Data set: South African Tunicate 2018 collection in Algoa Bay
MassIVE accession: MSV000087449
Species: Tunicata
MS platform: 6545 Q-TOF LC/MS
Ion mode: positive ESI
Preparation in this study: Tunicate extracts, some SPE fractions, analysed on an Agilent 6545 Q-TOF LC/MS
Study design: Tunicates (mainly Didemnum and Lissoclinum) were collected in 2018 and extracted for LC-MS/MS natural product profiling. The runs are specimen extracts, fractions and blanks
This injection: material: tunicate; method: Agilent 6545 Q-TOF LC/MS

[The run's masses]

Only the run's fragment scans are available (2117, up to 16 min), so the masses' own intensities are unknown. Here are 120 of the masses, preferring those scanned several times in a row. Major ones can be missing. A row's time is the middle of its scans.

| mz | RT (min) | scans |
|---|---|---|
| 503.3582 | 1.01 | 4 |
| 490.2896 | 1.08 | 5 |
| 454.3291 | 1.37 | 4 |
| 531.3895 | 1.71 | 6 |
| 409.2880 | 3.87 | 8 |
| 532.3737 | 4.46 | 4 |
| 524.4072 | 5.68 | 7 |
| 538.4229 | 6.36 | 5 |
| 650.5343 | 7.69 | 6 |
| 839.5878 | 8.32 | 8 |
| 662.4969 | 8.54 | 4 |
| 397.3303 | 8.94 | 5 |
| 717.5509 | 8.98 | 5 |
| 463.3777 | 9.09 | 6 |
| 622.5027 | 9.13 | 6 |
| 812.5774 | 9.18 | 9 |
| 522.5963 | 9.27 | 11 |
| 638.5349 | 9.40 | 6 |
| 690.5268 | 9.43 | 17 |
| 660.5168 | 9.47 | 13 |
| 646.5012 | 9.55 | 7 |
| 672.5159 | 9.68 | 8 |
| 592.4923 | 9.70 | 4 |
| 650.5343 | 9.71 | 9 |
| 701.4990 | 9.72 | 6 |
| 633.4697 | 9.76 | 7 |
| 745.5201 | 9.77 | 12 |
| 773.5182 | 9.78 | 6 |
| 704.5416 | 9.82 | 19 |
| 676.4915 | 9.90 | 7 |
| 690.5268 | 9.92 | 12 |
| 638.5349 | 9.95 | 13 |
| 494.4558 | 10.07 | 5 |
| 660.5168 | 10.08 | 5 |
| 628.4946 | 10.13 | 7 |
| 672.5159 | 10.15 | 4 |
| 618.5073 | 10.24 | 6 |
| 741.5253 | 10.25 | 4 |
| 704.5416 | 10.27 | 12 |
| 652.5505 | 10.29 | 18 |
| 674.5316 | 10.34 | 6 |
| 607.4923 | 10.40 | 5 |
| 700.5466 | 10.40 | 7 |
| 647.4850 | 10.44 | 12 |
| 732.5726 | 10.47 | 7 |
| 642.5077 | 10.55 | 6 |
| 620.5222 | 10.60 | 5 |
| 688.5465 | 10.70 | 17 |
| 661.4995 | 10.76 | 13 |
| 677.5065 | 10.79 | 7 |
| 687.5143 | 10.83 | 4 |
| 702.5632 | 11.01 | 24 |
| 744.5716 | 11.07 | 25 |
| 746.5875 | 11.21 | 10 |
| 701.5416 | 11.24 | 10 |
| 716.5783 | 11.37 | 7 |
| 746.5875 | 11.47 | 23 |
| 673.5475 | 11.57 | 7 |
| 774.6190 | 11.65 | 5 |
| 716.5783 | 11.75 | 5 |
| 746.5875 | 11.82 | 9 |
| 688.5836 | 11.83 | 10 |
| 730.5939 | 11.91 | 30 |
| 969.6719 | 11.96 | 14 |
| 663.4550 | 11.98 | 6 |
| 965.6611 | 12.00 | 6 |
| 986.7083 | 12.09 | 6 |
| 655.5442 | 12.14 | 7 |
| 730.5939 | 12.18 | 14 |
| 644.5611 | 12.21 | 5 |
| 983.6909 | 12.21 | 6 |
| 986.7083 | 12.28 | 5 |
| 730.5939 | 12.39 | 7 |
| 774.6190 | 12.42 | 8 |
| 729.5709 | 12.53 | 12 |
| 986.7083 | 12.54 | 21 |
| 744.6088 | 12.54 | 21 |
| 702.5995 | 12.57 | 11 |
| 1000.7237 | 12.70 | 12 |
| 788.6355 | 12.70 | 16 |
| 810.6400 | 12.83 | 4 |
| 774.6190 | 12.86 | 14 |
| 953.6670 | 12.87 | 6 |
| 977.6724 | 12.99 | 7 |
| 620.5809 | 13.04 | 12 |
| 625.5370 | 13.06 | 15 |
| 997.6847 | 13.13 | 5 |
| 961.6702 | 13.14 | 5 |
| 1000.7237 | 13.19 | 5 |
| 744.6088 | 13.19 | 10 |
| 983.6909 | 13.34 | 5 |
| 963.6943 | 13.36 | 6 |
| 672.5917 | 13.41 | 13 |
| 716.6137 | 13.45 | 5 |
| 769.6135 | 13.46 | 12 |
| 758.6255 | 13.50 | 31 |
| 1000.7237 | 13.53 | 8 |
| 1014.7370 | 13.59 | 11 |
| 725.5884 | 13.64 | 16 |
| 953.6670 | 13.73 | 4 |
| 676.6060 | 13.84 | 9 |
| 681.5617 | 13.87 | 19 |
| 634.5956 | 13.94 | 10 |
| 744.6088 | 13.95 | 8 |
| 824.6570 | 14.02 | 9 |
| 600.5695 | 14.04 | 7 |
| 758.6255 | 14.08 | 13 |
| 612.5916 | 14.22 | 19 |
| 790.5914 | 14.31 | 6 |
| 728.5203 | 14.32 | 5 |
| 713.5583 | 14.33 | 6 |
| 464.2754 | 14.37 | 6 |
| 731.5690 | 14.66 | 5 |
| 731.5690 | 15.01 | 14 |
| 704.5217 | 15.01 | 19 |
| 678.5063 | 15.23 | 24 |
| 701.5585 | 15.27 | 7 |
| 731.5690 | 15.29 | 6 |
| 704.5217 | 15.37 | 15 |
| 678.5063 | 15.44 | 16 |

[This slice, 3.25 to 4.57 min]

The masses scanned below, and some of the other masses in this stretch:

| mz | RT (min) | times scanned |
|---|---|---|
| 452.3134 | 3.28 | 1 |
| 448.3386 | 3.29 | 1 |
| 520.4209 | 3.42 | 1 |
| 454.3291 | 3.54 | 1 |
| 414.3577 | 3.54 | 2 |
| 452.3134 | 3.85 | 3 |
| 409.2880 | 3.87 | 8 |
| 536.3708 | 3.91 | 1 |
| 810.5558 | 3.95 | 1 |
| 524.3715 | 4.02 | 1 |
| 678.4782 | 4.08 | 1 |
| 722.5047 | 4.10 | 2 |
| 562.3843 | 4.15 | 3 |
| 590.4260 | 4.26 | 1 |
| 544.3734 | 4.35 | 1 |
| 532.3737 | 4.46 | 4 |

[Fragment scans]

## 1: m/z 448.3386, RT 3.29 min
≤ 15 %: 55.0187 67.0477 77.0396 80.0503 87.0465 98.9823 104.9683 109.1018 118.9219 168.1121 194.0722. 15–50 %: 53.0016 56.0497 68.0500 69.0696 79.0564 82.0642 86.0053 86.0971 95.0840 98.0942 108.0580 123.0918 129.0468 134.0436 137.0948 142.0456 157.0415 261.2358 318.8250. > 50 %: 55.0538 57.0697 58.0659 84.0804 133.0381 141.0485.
Tentative composition C25H47NNaO4+. A better scan would help confirm this.

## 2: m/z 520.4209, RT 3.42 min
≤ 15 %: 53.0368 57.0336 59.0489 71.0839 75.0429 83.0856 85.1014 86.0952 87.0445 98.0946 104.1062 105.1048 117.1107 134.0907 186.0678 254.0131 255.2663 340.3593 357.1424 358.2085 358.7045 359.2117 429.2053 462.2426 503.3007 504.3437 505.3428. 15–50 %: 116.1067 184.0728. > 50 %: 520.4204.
Small ions: 116.1067 C6H14NO+, 104.1062 C5H14NO+, 86.0952 C5H12N+, 59.0489 C3H7O+. Tentative formulas, best first: C28H58NO7+, score 0.72. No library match.

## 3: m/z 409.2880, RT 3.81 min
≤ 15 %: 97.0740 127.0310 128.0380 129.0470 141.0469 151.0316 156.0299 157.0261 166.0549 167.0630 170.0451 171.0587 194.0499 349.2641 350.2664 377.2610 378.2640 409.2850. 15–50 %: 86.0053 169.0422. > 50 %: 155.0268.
Tentative formulas, best first: C23H41N2O2S+, score 0.25. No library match.

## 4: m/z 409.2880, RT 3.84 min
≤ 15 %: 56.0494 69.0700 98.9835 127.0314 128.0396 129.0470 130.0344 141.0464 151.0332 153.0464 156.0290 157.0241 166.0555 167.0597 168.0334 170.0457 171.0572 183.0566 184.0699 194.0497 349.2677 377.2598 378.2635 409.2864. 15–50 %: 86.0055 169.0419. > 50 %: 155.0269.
Small ions: 56.0494 C3H6N+. Tentative formulas, best first: C23H41N2O2S+, score 0.21. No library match.

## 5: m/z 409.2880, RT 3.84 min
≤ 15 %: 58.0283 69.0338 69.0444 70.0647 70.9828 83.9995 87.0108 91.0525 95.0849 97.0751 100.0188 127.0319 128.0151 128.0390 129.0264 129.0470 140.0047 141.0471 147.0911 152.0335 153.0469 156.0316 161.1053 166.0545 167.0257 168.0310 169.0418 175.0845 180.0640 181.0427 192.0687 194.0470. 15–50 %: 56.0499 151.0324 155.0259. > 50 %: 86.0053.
Tentative formulas, best first: C23H41N2O2S+, score 0.65. Top candidate: [M+H]+ of C23H40N2O2S. If C23H41N2O2S+: fragment formulas: 155.0259 C6H7N2OS+, 86.0053 C3H4NS+. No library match.

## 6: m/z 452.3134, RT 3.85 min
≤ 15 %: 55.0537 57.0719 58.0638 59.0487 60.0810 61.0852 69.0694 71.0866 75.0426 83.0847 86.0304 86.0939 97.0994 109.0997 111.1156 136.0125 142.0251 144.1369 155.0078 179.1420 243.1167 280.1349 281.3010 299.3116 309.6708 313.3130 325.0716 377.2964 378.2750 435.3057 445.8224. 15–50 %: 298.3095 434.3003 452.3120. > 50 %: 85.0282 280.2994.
Neutral losses: H2O to 434.3003. Tentatively the lipid LPE O-17:1 (C22H46NO6P, [M+H]+).

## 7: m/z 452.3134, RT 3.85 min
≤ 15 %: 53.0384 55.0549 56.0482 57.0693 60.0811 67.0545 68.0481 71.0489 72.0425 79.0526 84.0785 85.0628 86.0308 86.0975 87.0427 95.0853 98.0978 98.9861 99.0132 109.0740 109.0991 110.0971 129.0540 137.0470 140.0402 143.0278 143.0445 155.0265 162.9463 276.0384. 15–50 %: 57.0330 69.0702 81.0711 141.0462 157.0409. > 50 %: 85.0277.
Assigned product ions: 85.0277 C4H5O2+, 69.0702 C5H9+, 57.0330 C3H5O+. Tentative composition C22H47NO6P+.

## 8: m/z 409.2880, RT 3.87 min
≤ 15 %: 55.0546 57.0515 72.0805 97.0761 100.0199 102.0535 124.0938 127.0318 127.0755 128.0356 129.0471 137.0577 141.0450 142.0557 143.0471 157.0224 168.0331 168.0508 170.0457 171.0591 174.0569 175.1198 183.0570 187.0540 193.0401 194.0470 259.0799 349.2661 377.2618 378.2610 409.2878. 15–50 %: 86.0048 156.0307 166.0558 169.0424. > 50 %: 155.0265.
Tentative formulas, best first: C23H41N2O2S+, score 0.27. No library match.

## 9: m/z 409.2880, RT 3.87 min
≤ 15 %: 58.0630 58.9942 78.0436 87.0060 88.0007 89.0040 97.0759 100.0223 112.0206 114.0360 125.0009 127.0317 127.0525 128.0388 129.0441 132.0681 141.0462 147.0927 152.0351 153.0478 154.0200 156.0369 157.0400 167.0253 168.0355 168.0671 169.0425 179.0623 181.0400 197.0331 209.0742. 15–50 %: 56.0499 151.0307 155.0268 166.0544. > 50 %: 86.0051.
Small ions: 97.0759 C5H9N2+, 56.0499 C3H6N+. Tentative formulas, best first: C23H41N2O2S+, score 0.16. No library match.

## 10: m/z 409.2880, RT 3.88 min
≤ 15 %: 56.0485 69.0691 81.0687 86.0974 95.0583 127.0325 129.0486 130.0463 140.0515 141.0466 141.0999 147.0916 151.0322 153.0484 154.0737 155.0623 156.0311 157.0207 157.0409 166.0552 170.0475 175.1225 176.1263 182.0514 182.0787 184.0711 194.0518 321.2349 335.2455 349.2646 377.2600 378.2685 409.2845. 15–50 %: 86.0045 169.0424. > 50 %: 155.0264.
Small ions: 81.0687 C6H9+. Tentative formulas, best first: C23H41N2O2S+, score 0.27. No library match.

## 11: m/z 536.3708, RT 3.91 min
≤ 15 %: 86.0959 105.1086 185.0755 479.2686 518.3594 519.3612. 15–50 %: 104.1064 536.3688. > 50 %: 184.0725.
Peaks explained: 518.3594 C27H53NO6P+, 104.1064 C5H14NO+, 86.0959 C5H12N+. [M+H]+ of LPC 19:1, C27H54NO7P (rule-based lipid annotation). Double-bond position and branching are not determined.

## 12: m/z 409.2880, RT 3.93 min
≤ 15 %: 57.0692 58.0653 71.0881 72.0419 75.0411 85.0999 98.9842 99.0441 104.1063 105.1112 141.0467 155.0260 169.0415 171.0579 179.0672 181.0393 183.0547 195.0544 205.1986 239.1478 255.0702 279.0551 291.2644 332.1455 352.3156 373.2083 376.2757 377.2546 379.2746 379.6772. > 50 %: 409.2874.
Small ions: 104.1063 C5H14NO+, 99.0441 C5H7O2+, 85.0999 C6H13+, 58.0653 C3H8N+, 57.0692 C4H9+. Formula: undetermined. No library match.

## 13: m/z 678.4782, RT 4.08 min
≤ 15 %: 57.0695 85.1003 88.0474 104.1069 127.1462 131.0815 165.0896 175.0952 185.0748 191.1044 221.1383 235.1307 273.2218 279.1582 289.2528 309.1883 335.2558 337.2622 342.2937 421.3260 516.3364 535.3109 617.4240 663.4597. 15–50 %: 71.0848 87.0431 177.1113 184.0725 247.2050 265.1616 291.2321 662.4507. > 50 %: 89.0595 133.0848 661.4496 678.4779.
Peaks explained: 661.4496 C35H65O11+, 133.0848 C6H13O3+, 89.0595 C4H9O2+. The ion is best explained as C35H68NO11+.

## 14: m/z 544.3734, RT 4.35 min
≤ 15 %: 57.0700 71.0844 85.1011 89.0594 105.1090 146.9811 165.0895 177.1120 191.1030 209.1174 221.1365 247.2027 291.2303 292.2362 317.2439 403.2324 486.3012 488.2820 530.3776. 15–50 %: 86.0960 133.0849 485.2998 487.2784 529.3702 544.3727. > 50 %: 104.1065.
Fragment formulas: 485.2998 C24H47NaO6P+, 291.2303 C19H31O2+, 104.1065 C5H14NO+, 86.0960 C5H12N+, 71.0844 C5H11+, 57.0700 C4H9+. Ion C27H56NNaO6P+, likely [M+Na]+ of C27H56NO6P; structure open. Likely class: Glycerophospholipids.

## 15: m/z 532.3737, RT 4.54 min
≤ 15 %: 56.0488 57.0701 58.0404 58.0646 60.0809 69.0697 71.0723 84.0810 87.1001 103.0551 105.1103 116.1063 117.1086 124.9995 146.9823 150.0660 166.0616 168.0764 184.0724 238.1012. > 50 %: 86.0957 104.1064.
Assigned product ions: 104.1064 C5H14NO+, 86.0957 C5H12N+, 60.0809 C3H10N+. Probably LPC O-18:0, C26H56NO6P, as [M+Na]+.

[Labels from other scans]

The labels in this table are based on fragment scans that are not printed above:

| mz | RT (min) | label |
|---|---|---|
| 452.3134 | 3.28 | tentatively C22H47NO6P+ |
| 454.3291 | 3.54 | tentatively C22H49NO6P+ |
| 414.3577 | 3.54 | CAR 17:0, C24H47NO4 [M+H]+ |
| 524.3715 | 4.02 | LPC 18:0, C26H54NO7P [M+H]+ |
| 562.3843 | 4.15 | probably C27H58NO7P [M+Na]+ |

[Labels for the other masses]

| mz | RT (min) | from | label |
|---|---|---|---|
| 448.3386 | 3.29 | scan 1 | tentatively C25H47NNaO4+ |
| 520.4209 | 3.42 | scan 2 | not assigned |
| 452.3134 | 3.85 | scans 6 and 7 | tentatively LPE O-17:1, C22H46NO6P [M+H]+ |
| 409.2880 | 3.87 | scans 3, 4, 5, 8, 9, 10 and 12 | not assigned |
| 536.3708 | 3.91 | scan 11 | LPC 19:1, C27H54NO7P [M+H]+ |
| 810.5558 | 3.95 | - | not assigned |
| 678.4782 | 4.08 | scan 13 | C35H68NO11+ |
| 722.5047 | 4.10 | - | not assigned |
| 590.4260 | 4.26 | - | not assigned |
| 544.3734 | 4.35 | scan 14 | probably C27H56NO6P [M+Na]+ |
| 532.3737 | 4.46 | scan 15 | likely LPC O-18:0, C26H56NO6P [M+Na]+ |